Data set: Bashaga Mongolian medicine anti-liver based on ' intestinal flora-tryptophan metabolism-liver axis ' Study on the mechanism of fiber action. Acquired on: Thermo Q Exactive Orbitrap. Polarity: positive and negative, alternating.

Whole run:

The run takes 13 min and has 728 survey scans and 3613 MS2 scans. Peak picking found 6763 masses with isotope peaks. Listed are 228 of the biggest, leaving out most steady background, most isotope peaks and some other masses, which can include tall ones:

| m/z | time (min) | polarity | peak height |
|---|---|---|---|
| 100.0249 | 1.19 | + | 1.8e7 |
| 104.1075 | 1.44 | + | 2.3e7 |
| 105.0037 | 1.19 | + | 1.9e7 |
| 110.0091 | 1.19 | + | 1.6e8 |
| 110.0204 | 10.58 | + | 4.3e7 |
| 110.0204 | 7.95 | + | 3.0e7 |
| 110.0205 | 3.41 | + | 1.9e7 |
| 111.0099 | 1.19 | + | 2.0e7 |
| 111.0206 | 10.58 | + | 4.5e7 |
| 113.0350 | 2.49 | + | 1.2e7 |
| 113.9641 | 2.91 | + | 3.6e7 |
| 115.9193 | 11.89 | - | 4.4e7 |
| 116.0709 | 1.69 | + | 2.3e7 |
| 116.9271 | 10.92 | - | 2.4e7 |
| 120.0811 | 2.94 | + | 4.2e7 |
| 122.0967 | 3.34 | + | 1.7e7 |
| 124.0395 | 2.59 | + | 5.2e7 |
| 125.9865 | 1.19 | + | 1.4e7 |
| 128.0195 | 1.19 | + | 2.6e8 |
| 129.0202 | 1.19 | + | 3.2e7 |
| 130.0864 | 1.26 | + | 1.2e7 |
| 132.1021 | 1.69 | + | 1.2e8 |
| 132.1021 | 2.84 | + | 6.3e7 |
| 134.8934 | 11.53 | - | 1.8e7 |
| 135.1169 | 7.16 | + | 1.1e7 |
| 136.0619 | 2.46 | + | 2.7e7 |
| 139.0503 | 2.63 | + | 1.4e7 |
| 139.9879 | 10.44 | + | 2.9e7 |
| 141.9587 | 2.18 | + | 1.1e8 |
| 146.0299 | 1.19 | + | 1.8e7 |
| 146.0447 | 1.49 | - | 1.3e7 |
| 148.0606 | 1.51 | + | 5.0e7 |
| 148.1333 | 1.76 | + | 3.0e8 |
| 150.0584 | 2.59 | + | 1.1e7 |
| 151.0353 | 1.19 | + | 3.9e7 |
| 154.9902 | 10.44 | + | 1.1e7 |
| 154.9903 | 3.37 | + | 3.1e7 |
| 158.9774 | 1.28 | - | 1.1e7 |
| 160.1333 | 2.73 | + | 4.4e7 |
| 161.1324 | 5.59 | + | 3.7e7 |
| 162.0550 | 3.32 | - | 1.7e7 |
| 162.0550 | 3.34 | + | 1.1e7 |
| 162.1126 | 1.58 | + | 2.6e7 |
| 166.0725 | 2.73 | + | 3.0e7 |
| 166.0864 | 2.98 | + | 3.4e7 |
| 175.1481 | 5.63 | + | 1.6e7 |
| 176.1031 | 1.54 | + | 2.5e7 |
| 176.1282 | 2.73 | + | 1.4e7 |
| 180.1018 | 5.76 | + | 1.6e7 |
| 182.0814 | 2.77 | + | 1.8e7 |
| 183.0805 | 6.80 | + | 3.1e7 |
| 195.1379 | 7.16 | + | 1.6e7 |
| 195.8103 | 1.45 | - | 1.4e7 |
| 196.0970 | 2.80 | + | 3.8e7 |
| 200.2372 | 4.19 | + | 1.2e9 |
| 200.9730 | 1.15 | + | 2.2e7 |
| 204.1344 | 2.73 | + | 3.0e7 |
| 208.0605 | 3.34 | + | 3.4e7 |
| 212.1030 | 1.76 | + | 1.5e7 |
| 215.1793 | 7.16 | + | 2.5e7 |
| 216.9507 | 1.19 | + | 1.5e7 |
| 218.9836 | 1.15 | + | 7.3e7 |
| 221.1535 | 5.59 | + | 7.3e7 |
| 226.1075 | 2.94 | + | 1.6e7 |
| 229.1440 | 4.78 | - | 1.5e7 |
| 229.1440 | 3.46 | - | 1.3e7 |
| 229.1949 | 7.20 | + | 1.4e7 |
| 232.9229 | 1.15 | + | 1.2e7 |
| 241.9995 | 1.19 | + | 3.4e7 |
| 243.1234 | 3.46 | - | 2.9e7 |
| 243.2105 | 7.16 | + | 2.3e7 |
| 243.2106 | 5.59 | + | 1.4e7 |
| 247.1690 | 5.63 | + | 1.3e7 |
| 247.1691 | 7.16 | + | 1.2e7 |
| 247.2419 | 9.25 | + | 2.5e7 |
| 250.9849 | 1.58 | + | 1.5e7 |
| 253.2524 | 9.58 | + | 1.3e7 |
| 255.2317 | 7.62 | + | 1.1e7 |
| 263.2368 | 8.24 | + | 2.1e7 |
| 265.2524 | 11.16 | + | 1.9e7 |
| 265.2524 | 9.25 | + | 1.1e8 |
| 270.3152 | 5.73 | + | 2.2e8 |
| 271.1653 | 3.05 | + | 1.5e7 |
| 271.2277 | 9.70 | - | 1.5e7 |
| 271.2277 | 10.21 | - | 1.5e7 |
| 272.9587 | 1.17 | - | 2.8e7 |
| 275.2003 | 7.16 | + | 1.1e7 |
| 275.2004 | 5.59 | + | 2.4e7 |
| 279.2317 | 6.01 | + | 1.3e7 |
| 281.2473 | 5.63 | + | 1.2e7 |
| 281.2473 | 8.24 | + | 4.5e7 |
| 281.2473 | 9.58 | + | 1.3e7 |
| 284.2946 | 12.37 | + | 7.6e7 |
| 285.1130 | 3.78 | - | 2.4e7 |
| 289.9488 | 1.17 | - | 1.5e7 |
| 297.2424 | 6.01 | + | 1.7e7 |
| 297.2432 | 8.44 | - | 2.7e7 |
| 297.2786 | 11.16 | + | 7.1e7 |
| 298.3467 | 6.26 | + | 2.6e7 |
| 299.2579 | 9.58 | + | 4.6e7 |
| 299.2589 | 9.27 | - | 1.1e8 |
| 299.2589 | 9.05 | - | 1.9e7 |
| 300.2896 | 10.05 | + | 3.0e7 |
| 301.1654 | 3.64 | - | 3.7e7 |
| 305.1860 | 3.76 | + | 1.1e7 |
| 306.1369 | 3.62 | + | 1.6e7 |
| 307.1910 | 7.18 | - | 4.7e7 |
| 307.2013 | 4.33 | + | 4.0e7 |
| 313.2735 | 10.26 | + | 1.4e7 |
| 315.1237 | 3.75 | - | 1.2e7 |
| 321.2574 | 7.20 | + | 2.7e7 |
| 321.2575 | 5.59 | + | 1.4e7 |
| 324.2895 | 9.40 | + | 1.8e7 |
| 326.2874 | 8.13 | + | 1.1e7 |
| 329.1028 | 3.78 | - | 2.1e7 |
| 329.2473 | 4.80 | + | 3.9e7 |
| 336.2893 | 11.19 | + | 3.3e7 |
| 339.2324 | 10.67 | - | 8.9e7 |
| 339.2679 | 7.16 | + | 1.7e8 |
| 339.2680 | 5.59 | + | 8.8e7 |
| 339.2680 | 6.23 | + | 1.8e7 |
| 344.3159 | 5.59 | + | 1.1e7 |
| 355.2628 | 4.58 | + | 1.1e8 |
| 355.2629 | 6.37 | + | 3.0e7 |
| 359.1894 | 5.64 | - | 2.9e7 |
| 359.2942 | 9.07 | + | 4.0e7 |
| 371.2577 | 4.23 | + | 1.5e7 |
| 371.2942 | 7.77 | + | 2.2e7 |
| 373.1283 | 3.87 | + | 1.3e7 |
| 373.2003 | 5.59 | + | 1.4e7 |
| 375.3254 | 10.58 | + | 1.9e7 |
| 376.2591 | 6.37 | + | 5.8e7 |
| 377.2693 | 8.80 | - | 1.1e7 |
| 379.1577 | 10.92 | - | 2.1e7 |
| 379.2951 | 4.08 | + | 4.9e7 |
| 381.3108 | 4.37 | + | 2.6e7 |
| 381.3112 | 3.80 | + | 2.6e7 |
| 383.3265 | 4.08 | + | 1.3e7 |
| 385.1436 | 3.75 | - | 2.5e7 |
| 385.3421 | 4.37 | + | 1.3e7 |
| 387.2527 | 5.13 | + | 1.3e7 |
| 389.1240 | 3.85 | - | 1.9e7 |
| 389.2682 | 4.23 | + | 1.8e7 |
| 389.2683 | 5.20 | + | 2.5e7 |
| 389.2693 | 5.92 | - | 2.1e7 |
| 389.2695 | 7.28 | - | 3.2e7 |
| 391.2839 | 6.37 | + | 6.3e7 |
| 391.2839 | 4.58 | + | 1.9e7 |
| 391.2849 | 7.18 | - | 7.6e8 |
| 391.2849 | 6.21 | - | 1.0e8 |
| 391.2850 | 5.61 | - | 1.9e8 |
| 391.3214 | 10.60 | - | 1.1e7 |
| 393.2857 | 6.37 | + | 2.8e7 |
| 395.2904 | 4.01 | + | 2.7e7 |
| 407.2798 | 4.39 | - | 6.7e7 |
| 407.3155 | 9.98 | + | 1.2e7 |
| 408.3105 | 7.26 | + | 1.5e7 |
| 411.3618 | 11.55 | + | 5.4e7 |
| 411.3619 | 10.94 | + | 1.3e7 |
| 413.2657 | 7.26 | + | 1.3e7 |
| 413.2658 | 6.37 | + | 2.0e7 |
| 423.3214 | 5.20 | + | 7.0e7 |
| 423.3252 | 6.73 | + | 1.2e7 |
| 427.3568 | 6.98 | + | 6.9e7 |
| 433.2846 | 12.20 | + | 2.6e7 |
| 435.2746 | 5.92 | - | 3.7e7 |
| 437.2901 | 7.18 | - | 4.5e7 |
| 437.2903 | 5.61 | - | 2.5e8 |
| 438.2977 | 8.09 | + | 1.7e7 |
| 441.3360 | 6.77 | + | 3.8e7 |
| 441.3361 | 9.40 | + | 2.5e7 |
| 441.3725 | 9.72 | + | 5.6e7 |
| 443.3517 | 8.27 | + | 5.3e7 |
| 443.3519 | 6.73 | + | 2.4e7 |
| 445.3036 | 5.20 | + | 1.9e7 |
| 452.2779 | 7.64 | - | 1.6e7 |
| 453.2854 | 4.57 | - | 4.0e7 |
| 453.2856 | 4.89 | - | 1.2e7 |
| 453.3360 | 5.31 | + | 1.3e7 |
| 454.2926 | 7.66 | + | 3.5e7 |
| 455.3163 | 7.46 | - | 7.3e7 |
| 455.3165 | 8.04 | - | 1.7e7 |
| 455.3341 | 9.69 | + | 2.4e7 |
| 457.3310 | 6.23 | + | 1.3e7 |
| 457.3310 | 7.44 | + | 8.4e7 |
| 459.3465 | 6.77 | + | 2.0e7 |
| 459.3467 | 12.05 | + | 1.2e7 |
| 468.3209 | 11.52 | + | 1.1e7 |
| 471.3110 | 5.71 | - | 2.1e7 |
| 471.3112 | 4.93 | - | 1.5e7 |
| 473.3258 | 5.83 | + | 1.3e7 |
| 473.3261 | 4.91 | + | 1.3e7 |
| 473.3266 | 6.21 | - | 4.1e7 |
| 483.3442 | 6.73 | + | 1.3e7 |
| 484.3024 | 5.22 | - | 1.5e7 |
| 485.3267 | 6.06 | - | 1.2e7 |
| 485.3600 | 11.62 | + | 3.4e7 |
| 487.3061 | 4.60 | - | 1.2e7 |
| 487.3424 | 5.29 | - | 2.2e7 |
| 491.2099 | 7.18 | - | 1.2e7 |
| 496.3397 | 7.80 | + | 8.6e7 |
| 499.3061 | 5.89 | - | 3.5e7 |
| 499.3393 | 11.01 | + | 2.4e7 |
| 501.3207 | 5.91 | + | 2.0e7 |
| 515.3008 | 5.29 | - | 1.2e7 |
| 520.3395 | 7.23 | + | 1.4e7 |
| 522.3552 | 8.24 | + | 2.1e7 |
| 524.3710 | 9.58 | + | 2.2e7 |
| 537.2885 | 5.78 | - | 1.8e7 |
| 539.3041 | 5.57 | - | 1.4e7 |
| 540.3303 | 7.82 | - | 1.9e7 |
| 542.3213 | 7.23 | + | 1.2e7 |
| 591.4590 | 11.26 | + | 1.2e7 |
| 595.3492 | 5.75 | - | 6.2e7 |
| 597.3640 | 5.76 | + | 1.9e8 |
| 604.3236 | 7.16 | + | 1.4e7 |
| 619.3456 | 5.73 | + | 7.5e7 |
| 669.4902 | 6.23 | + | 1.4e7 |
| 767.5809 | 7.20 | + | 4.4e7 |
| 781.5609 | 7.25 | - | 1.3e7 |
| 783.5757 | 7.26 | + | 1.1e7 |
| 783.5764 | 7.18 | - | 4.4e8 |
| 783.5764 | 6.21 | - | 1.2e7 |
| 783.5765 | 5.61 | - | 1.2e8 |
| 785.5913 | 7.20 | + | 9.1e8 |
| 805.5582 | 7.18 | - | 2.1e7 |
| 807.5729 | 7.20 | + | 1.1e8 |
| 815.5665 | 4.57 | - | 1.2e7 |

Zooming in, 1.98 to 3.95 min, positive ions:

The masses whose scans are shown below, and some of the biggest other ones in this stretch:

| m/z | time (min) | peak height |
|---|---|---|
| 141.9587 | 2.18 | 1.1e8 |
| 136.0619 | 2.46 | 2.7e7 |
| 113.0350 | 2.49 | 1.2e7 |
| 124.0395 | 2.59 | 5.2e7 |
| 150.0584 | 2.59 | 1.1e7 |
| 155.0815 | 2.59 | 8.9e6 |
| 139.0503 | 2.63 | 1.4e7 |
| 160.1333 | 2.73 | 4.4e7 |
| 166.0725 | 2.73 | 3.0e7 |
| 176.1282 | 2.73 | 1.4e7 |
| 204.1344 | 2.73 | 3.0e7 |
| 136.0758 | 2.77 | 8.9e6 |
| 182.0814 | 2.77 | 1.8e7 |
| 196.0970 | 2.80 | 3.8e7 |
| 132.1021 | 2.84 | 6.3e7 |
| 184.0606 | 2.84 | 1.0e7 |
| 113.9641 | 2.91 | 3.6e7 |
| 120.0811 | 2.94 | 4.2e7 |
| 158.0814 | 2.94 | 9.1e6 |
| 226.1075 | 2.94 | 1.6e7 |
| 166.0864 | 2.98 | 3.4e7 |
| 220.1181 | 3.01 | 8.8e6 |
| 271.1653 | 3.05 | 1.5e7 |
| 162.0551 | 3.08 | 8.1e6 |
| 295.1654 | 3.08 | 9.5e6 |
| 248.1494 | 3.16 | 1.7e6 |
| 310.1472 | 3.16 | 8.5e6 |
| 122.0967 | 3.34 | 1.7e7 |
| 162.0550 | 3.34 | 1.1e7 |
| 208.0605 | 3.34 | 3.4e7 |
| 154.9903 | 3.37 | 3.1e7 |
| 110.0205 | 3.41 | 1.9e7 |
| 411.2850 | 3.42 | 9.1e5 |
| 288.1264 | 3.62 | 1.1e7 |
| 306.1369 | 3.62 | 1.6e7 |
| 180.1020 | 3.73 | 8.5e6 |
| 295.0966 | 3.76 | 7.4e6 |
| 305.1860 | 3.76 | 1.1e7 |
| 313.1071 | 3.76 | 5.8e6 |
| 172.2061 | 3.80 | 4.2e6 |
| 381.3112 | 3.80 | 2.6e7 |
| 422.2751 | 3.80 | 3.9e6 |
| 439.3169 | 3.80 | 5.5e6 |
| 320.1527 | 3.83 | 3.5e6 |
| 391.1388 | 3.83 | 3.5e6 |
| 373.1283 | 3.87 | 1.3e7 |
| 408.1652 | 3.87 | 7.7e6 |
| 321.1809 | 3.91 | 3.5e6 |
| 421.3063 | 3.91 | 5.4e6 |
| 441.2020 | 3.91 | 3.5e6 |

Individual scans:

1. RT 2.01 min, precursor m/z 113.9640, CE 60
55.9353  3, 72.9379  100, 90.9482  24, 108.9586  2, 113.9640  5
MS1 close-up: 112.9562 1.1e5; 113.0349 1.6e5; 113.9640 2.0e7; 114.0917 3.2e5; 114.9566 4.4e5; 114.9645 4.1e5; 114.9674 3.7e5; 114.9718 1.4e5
Reads as iron adduct ion (FeC2H4NO+). Estimated probability 0.97.

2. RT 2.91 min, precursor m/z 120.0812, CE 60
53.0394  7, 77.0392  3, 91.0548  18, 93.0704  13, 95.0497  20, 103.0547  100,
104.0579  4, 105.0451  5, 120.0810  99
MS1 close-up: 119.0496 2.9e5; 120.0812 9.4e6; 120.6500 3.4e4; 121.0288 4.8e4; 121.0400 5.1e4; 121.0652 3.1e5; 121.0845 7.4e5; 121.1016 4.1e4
The ion is C8H10N+. Possibly formed in the source. Estimated probability 1.00.
Peak formulas, by exact mass: 53.0394 = C4H5+ | 91.0548 = C7H7+ | 93.0704 = C7H9+ | 103.0547 = C8H7+ | 120.0810 = C8H10N+ precursor

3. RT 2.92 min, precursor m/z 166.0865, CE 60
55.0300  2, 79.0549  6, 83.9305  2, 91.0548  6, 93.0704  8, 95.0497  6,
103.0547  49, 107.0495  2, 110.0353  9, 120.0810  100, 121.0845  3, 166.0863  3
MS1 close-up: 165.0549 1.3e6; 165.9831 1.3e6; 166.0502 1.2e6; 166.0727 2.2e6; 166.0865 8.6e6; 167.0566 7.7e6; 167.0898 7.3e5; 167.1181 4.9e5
[M+H]+, C9H11NO2, NC(Cc1ccccc1)C(=O)O, Phenylalanine [level 2].
Peak formulas, by exact mass: 79.0549 = C6H7+ (*c1ccccc1) | 91.0548 = C7H7+ benzyl/tropylium | 93.0704 = C7H9+ (*Cc1ccccc1) | 95.0497 = C6H7O+ | 103.0547 = C8H7+ | 107.0495 = C7H7O+ | 120.0810 = C8H10N+ phenylalanine immonium | 166.0863 = C9H12NO2+ precursor

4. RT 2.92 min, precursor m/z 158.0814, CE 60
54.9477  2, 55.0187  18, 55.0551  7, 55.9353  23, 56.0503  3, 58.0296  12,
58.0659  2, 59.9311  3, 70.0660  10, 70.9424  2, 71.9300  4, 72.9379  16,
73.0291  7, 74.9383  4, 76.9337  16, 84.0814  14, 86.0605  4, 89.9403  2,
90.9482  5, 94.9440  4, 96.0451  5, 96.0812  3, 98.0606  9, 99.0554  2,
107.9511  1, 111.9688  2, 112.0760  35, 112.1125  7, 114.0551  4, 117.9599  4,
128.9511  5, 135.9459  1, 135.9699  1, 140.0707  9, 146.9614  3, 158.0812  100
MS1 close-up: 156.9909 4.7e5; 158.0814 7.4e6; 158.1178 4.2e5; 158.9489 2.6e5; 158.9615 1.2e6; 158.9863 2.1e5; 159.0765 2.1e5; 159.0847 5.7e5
The ion is C7H12NO3+. Estimated probability 0.98.
Peak formulas, by exact mass: 55.0187 = C3H3O+ | 55.0551 = C4H7+ | 56.0503 = C3H6N+ | 58.0296 = C2H4NO+ | 58.0659 = C3H8N+ | 70.0660 = C4H8N+ | 73.0291 = C3H5O2+ | 84.0814 = C5H10N+ | 86.0605 = C4H8NO+ | 96.0451 = C5H6NO+ | 96.0812 = C6H10N+ | 98.0606 = C5H8NO+ | 112.0760 = C6H10NO+ | 114.0551 = C5H8NO2+ | 140.0707 = C7H10NO2+ | 158.0812 = C7H12NO3+ precursor

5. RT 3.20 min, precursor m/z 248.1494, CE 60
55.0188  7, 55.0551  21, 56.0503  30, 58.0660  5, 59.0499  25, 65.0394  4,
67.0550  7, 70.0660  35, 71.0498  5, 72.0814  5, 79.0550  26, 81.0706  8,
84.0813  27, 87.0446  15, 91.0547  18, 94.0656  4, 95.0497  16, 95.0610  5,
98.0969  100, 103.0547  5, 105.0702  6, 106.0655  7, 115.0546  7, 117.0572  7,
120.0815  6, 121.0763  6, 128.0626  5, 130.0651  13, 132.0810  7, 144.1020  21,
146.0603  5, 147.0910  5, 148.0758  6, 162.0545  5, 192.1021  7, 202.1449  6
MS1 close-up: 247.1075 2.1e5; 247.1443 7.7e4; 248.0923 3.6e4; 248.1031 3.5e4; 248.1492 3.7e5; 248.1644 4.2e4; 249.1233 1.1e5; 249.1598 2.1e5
Likely formula C11H21NO5 ([M+H]+, ion C11H22NO5+). Estimated probability 0.83.
Peak formulas, by exact mass: 55.0188 = C3H3O+ | 55.0551 = C4H7+ | 56.0503 = C3H6N+ | 58.0660 = C3H8N+ | 59.0499 = C3H7O+ | 65.0394 = C5H5+ | 67.0550 = C5H7+ | 70.0660 = C4H8N+ | 71.0498 = C4H7O+ | 72.0814 = C4H10N+ | 79.0550 = C6H7+ | 81.0706 = C6H9+ | 84.0813 = C5H10N+ | 87.0446 = C4H7O2+ | 91.0547 = C7H7+ | 94.0656 = C6H8N+ | 95.0497 = C6H7O+ | 98.0969 = C6H12N+ | 103.0547 = C8H7+ | 105.0702 = C8H9+ | 106.0655 = C7H8N+ | 115.0546 = C9H7+ | 120.0815 = C8H10N+ | 130.0651 = C9H8N+ | 132.0810 = C9H10N+ | 144.1020 = C7H14NO2+ | 146.0603 = C9H8NO+ | 148.0758 = C9H10NO+ | 202.1449 = C10H20NO3+

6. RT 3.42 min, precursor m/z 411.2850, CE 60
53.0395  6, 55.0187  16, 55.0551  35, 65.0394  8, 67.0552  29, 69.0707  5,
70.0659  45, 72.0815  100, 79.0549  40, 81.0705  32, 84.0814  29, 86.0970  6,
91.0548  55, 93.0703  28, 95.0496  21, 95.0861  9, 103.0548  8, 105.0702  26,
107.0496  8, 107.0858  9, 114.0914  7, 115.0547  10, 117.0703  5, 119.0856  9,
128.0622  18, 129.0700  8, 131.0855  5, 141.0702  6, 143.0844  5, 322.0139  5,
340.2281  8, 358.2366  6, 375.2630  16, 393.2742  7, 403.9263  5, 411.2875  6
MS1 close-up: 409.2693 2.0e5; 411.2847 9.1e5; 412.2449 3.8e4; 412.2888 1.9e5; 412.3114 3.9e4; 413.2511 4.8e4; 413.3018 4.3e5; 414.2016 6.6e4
Likely formula C22H38N2O5 ([M+H]+, ion C22H39N2O5+). Estimated probability 0.73.
Peak formulas, by exact mass: 53.0395 = C4H5+ | 55.0187 = C3H3O+ | 55.0551 = C4H7+ | 65.0394 = C5H5+ | 67.0552 = C5H7+ | 69.0707 = C5H9+ | 70.0659 = C4H8N+ | 72.0815 = C4H10N+ | 79.0549 = C6H7+ | 81.0705 = C6H9+ | 84.0814 = C5H10N+ | 86.0970 = C5H12N+ | 91.0548 = C7H7+ | 93.0703 = C7H9+ | 95.0496 = C6H7O+ | 95.0861 = C7H11+ | 103.0548 = C8H7+ | 105.0702 = C8H9+ | 107.0496 = C7H7O+ | 107.0858 = C8H11+ | 114.0914 = C6H12NO+ | 115.0547 = C9H7+ | 117.0703 = C9H9+ | 119.0856 = C9H11+ | 128.0622 = C10H8+• | 129.0700 = C10H9+ | 131.0855 = C10H11+ | 141.0702 = C11H9+ | 340.2281 = C22H30NO2+ | 411.2875 = C22H39N2O5+ precursor

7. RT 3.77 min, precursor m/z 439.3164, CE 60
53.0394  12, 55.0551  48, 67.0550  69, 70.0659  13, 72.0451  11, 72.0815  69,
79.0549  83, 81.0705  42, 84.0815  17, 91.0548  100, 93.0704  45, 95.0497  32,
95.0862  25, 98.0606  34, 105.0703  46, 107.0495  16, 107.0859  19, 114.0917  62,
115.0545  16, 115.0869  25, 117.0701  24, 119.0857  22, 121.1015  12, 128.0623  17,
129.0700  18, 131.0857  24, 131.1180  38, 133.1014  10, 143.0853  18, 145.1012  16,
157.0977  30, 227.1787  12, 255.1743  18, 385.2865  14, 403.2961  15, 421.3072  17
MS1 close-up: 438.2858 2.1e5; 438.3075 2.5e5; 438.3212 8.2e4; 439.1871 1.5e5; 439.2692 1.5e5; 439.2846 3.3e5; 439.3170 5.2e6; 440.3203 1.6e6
Best ion formula, uncertain: C24H43N2O5+. The call may need more than this one scan. Estimated probability 0.62.
Peak formulas, by exact mass: 53.0394 = C4H5+ | 55.0551 = C4H7+ | 67.0550 = C5H7+ | 70.0659 = C4H8N+ | 72.0451 = C3H6NO+ | 72.0815 = C4H10N+ | 79.0549 = C6H7+ | 81.0705 = C6H9+ | 84.0815 = C5H10N+ | 91.0548 = C7H7+ | 93.0704 = C7H9+ | 95.0497 = C6H7O+ | 95.0862 = C7H11+ | 98.0606 = C5H8NO+ | 105.0703 = C8H9+ | 107.0495 = C7H7O+ | 107.0859 = C8H11+ | 114.0917 = C6H12NO+ | 115.0545 = C9H7+ | 115.0869 = C5H11N2O+ | 117.0701 = C9H9+ | 119.0857 = C9H11+ | 121.1015 = C9H13+ | 128.0623 = C10H8+• | 129.0700 = C10H9+ | 131.0857 = C10H11+ | 131.1180 = C6H15N2O+ | 133.1014 = C10H13+ | 143.0853 = C11H11+ | 145.1012 = C11H13+ | 157.0977 = C7H13N2O2+ | 385.2865 = C24H37N2O2+ | 403.2961 = C24H39N2O3+ | 421.3072 = C24H41N2O4+

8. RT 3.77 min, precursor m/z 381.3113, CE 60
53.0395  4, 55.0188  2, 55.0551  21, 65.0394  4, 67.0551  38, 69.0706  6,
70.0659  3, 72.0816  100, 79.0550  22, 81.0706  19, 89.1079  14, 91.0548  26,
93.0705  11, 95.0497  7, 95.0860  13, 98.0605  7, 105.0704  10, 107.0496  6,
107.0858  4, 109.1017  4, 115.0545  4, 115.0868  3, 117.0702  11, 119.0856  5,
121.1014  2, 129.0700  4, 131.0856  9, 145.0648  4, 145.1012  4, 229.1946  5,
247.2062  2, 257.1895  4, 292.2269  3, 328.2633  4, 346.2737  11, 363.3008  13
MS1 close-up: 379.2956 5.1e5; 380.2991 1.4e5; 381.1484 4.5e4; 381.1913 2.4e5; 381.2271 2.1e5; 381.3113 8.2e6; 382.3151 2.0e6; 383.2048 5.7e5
Likely formula C22H40N2O3 ([M+H]+, ion C22H41N2O3+). Estimated probability 0.74.
Peak formulas, by exact mass: 55.0551 = C4H7+ | 67.0551 = C5H7+ | 69.0706 = C5H9+ | 72.0816 = C4H10N+ | 79.0550 = C6H7+ | 81.0706 = C6H9+ | 89.1079 = C4H13N2+ | 91.0548 = C7H7+ | 93.0705 = C7H9+ | 95.0497 = C6H7O+ | 95.0860 = C7H11+ | 98.0605 = C5H8NO+ | 105.0704 = C8H9+ | 107.0496 = C7H7O+ | 117.0702 = C9H9+ | 119.0856 = C9H11+ | 131.0856 = C10H11+

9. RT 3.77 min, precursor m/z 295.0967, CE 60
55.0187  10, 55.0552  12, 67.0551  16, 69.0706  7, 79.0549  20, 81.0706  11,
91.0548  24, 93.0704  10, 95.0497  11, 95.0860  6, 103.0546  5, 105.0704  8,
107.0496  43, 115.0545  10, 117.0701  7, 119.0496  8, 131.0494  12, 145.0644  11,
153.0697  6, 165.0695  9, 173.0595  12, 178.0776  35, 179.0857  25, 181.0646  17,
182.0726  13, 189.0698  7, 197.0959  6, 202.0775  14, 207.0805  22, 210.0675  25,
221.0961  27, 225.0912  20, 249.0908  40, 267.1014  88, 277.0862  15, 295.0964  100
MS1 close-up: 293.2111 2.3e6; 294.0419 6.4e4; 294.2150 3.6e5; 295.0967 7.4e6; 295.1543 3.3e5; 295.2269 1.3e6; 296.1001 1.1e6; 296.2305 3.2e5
The ion is C18H15O4+. Estimated probability 0.99.
Peak formulas, by exact mass: 55.0187 = C3H3O+ | 55.0552 = C4H7+ | 67.0551 = C5H7+ | 79.0549 = C6H7+ | 81.0706 = C6H9+ | 91.0548 = C7H7+ | 93.0704 = C7H9+ | 95.0497 = C6H7O+ | 103.0546 = C8H7+ | 105.0704 = C8H9+ | 107.0496 = C7H7O+ | 115.0545 = C9H7+ | 117.0701 = C9H9+ | 119.0496 = C8H7O+ | 131.0494 = C9H7O+ | 153.0697 = C12H9+ | 173.0595 = C11H9O2+ | 178.0776 = C14H10+• | 179.0857 = C14H11+ | 182.0726 = C13H10O+• | 189.0698 = C15H9+ | 207.0805 = C15H11O+ | 210.0675 = C14H10O2+• | 225.0912 = C15H13O2+ | 277.0862 = C18H13O3+ | 295.0964 = C18H15O4+ precursor

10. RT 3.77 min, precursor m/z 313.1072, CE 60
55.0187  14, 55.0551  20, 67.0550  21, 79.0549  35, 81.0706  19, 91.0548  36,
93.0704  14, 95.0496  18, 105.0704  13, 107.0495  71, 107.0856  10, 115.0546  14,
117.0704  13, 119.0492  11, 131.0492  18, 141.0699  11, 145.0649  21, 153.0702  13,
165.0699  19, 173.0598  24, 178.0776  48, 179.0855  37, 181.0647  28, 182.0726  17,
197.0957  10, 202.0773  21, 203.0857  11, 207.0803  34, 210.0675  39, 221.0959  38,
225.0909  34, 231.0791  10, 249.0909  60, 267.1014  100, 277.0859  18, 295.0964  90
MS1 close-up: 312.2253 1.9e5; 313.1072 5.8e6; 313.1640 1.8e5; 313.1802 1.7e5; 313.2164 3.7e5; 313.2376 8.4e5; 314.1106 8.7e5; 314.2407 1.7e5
The ion is C18H17O5+. Estimated probability 0.99.
Peak formulas, by exact mass: 55.0187 = C3H3O+ | 55.0551 = C4H7+ | 67.0550 = C5H7+ | 79.0549 = C6H7+ | 81.0706 = C6H9+ | 91.0548 = C7H7+ | 93.0704 = C7H9+ | 95.0496 = C6H7O+ | 105.0704 = C8H9+ | 107.0495 = C7H7O+ | 107.0856 = C8H11+ | 115.0546 = C9H7+ | 117.0704 = C9H9+ | 119.0492 = C8H7O+ | 131.0492 = C9H7O+ | 141.0699 = C11H9+ | 145.0649 = C10H9O+ | 153.0702 = C12H9+ | 165.0699 = C13H9+ | 173.0598 = C11H9O2+ | 178.0776 = C14H10+• | 179.0855 = C14H11+ | 181.0647 = C13H9O+ | 182.0726 = C13H10O+• | 203.0857 = C16H11+ | 210.0675 = C14H10O2+•

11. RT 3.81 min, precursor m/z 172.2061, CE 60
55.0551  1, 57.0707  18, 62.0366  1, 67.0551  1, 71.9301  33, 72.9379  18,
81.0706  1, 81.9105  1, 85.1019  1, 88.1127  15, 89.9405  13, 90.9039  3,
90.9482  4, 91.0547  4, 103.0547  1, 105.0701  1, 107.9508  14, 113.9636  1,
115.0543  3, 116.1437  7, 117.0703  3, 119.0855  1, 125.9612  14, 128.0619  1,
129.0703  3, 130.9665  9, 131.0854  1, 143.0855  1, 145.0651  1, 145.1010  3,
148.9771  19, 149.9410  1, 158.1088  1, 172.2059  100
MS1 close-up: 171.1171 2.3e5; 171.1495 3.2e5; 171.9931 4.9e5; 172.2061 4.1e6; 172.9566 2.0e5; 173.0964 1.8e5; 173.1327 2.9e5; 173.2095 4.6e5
Best ion formula, uncertain: C11H26N+.

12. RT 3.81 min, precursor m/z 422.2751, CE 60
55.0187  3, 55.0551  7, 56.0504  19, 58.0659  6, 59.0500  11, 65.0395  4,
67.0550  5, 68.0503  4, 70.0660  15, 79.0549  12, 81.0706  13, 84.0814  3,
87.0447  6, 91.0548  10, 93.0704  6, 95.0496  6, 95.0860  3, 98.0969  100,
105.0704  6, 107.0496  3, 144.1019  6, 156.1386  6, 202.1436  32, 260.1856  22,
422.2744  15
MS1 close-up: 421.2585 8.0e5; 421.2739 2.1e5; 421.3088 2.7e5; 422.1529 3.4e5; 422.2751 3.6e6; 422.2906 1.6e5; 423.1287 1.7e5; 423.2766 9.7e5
Small ions: 156.1386 C9H18NO+, 105.0704 C8H9+, 98.0969 C6H12N+, 95.0496 C6H7O+, 93.0704 C7H9+, 91.0548 C7H7+, 87.0447 C4H7O2+, 81.0706 C6H9+, 79.0549 C6H7+. No confident formula. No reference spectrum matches.

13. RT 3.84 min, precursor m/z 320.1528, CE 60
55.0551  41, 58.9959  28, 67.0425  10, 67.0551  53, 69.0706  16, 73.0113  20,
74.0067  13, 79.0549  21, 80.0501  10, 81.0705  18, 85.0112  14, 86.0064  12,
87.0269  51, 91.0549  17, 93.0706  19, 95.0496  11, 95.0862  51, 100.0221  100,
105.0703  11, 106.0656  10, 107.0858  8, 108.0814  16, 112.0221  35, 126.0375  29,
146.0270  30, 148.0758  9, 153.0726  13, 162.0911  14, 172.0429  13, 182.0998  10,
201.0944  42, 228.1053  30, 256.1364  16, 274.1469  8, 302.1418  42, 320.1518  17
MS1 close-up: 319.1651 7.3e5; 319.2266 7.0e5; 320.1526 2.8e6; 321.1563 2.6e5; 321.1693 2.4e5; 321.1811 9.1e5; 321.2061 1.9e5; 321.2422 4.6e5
Best ion formula, uncertain: C14H26NO5S+. Estimated probability 0.52.
Peak formulas, by exact mass: 55.0551 = C4H7+ | 58.9959 = C2H3S+ | 67.0551 = C5H7+ | 69.0706 = C5H9+ | 73.0113 = C3H5S+ | 74.0067 = C2H4NS+ | 79.0549 = C6H7+ | 80.0501 = C5H6N+ | 81.0705 = C6H9+ | 85.0112 = C4H5S+ | 86.0064 = C3H4NS+ | 87.0269 = C4H7S+ | 91.0549 = C7H7+ | 93.0706 = C7H9+ | 95.0496 = C6H7O+ | 95.0862 = C7H11+ | 100.0221 = C4H6NS+ | 105.0703 = C8H9+ | 106.0656 = C7H8N+ | 107.0858 = C8H11+ | 108.0814 = C7H10N+ | 112.0221 = C5H6NS+ | 126.0375 = C6H8NS+ | 146.0270 = C5H8NO2S+ | 148.0758 = C9H10NO+ | 162.0911 = C10H12NO+ | 172.0429 = C7H10NO2S+ | 182.0998 = C10H16NS+ | 201.0944 = C10H17O2S+ | 228.1053 = C11H18NO2S+ | 320.1518 = C14H26NO5S+ precursor

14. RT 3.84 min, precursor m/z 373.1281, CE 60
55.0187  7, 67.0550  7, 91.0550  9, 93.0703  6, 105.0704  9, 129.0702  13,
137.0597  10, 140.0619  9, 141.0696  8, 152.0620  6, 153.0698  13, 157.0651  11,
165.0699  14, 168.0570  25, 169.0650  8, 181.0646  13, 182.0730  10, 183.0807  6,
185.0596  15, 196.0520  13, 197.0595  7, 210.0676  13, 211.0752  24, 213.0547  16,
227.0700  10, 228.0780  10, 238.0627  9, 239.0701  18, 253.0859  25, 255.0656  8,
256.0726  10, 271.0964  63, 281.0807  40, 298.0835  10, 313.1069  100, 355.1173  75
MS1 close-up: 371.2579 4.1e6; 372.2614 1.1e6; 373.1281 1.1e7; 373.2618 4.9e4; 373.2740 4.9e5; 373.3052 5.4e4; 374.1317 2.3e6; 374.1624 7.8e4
The ion is C20H21O7+. Another ion of the same compound would help confirm this.

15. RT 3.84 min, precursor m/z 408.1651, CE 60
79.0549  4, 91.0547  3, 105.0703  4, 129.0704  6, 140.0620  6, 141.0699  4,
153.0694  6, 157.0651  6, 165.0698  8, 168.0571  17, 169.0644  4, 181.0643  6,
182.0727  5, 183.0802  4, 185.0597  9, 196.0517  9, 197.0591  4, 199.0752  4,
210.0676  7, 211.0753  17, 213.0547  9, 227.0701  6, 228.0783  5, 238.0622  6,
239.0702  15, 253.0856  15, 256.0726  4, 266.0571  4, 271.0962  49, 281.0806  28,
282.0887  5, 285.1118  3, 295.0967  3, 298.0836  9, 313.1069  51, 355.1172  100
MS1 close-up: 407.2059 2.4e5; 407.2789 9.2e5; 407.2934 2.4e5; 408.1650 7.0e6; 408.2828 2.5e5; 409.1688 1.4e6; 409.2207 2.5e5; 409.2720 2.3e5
The ion is C20H26NO8+. Another ion of the same compound would help confirm this.

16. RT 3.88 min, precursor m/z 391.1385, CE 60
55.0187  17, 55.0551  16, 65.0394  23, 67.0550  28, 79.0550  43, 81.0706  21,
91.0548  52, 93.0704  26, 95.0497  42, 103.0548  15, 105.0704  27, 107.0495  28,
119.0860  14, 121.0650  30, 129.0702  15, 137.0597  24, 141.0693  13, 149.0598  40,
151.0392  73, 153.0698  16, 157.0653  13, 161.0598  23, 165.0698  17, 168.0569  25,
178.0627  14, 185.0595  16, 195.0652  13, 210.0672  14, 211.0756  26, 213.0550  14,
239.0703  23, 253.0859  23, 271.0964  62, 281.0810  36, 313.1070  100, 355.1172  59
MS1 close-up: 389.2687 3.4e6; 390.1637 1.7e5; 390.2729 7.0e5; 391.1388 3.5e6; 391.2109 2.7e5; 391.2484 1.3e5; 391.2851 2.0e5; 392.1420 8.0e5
Comes out with scan 15, and the two masses fit one molecule, C20H22O8, as [M+NH4]+ there and [M+H]+ here. So this ion is probably C20H23O8+.
Peak formulas, by exact mass: 55.0187 = C3H3O+ | 55.0551 = C4H7+ | 65.0394 = C5H5+ | 67.0550 = C5H7+ | 79.0550 = C6H7+ | 81.0706 = C6H9+ | 91.0548 = C7H7+ | 93.0704 = C7H9+ | 95.0497 = C6H7O+ | 103.0548 = C8H7+ | 105.0704 = C8H9+ | 107.0495 = C7H7O+ | 119.0860 = C9H11+ | 121.0650 = C8H9O+ | 129.0702 = C10H9+ | 137.0597 = C8H9O2+ | 149.0598 = C9H9O2+ | 151.0392 = C8H7O3+ | 153.0698 = C12H9+ | 157.0653 = C11H9O+ | 161.0598 = C10H9O2+ | 165.0698 = C13H9+ | 168.0569 = C12H8O+• | 178.0627 = C10H10O3+• | 195.0652 = C10H11O4+ | 211.0756 = C14H11O2+ | 213.0550 = C13H9O3+ | 239.0703 = C15H11O3+

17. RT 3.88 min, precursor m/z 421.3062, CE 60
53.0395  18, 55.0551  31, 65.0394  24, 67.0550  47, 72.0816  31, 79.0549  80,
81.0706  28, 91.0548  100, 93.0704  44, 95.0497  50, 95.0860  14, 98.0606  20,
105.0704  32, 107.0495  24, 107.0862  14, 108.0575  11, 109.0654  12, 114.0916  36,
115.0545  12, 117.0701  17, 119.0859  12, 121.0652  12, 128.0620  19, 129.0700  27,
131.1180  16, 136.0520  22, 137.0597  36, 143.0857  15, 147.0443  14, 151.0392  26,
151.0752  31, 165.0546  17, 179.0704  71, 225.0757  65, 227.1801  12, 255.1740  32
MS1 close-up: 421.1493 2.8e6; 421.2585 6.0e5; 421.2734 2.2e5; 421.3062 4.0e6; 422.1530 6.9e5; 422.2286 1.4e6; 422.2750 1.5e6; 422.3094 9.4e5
Small ions: 151.0392 C8H7O3+, 129.0700 C10H9+, 121.0652 C8H9O+, 119.0859 C9H11+, 117.0701 C9H9+, 115.0545 C9H7+, 114.0916 C6H12NO+, 109.0654 C7H9O+, 107.0862 C8H11+, 107.0495 C7H7O+, 105.0704 C8H9+, 98.0606 C5H8NO+, 95.0860 C7H11+, 95.0497 C6H7O+, 93.0704 C7H9+, 91.0548 C7H7+, 81.0706 C6H9+, 79.0549 C6H7+. No confident formula. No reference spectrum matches.

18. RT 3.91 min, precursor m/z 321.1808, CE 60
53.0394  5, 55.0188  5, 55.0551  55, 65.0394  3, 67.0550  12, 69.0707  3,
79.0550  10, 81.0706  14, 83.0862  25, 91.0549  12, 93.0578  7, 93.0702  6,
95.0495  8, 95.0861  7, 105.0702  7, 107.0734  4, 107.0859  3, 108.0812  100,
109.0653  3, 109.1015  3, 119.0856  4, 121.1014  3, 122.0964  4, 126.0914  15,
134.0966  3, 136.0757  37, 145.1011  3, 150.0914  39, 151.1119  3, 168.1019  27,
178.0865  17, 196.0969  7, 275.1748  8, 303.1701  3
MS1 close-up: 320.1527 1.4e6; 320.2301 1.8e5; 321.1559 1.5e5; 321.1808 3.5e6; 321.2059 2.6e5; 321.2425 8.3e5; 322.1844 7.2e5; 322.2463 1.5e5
Best ion formula, uncertain: C17H25N2O4+. Estimated probability 0.65.
Peak formulas, by exact mass: 53.0394 = C4H5+ | 55.0188 = C3H3O+ | 55.0551 = C4H7+ | 67.0550 = C5H7+ | 79.0550 = C6H7+ | 81.0706 = C6H9+ | 83.0862 = C6H11+ | 91.0549 = C7H7+ | 93.0702 = C7H9+ | 95.0495 = C6H7O+ | 95.0861 = C7H11+ | 105.0702 = C8H9+ | 108.0812 = C7H10N+ | 119.0856 = C9H11+ | 126.0914 = C7H12NO+ | 136.0757 = C8H10NO+ | 150.0914 = C9H12NO+ | 168.1019 = C9H14NO2+ | 178.0865 = C10H12NO2+ | 196.0969 = C10H14NO3+

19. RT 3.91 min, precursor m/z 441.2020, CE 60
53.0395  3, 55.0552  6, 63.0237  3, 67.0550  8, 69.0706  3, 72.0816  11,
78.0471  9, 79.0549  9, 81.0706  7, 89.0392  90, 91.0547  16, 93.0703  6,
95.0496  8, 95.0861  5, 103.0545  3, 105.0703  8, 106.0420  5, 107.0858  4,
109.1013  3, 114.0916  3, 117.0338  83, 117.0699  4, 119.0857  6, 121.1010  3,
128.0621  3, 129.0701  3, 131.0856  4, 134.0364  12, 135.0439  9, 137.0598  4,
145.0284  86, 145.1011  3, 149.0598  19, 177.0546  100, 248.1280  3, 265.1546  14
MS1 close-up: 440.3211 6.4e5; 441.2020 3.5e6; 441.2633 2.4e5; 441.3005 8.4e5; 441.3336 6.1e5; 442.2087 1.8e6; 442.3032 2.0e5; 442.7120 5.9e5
Likely Diferuloyl putrescine, COc1cc(C=CC(=O)NCCCCNC(=O)C=Cc2ccc(O)c(OC)c2)ccc1O (C24H28N2O6, [M+H]+). Estimated probability 0.81.
Structure candidates for C24H28N2O6 [M+H]+, most likely first: Diferuloyl putrescine, COc1cc(C=CC(=O)NCCCCNC(=O)C=Cc2ccc(O)c(OC)c2)ccc1O 0.81 | something else 0.19
Peak formulas, by exact mass: 55.0552 = C4H7+ | 67.0550 = C5H7+ | 72.0816 = C4H10N+ | 79.0549 = C6H7+ | 81.0706 = C6H9+ | 89.0392 = C7H5+ | 91.0547 = C7H7+ benzyl/tropylium | 93.0703 = C7H9+ | 95.0496 = C6H7O+ | 95.0861 = C7H11+ | 105.0703 = C8H9+ | 117.0338 = C8H5O+ | 119.0857 = C9H11+ | 131.0856 = C10H11+ | 134.0364 = C8H6O2+• | 135.0439 = C8H7O2+ | 145.0284 = C9H5O2+ | 149.0598 = C9H9O2+ (*C=Cc1ccc(O)c(OC)c1) | 177.0546 = C10H9O3+ feruloyl acylium

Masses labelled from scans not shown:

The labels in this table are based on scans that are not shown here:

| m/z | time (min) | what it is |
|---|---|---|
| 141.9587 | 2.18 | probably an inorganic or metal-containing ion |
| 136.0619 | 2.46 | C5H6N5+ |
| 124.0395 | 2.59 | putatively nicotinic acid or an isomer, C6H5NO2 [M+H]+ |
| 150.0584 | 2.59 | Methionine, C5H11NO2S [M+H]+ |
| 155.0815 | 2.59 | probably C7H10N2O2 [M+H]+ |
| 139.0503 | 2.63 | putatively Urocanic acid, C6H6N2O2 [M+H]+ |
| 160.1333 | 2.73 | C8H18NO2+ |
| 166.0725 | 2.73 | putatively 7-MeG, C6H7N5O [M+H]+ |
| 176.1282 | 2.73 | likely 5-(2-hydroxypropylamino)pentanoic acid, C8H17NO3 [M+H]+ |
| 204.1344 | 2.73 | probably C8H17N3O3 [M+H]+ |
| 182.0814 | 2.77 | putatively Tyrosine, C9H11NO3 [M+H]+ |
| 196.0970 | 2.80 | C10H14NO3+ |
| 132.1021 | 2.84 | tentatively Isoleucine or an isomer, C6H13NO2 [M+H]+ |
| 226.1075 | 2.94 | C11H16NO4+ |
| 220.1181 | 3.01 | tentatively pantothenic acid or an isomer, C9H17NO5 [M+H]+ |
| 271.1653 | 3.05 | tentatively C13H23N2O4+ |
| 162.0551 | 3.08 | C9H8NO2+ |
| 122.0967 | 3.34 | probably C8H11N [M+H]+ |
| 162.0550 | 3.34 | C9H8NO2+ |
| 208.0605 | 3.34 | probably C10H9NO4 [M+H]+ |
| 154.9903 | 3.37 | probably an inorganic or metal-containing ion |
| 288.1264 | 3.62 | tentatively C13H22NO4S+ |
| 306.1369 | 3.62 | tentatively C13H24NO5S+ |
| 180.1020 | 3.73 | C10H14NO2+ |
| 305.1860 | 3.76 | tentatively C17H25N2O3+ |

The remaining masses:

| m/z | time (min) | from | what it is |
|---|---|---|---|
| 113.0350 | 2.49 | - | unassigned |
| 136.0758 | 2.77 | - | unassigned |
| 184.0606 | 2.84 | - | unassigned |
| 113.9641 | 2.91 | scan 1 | probably an iron adduct ion |
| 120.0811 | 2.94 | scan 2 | C8H10N+ |
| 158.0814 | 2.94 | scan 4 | C7H12NO3+ |
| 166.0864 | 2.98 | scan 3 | putatively Phenylalanine, C9H11NO2 [M+H]+ |
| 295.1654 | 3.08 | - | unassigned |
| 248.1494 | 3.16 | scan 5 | probably C11H21NO5 [M+H]+ |
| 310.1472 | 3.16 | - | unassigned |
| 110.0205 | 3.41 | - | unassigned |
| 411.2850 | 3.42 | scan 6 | probably C22H38N2O5 [M+H]+ |
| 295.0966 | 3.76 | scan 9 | C18H15O4+ |
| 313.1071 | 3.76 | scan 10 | C18H17O5+ |
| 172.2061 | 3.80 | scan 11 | tentatively C11H26N+ |
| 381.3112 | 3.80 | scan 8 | probably C22H40N2O3 [M+H]+ |
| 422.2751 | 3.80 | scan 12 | unassigned |
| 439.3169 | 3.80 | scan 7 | tentatively C24H43N2O5+ |
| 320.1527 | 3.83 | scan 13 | tentatively C14H26NO5S+ |
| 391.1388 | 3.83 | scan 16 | probably C20H22O8 [M+H]+ |
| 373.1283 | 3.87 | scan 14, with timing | probably [M+H-H2O]+ of the molecule that gives 391.1388 (C20H22O8) |
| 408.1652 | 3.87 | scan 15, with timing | probably [M+NH4]+ of the molecule that gives 391.1388 (C20H22O8) |
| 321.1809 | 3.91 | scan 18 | tentatively C17H25N2O4+ |
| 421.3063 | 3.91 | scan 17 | unassigned |
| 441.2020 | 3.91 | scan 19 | likely Diferuloyl putrescine, C24H28N2O6 [M+H]+ |

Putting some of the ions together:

- At 3.83 min, 3 masses probably come from one molecule, C20H22O8: 391.1388 [M+H]+, 408.1652 [M+NH4]+ and 373.1283 [M+H-H2O]+.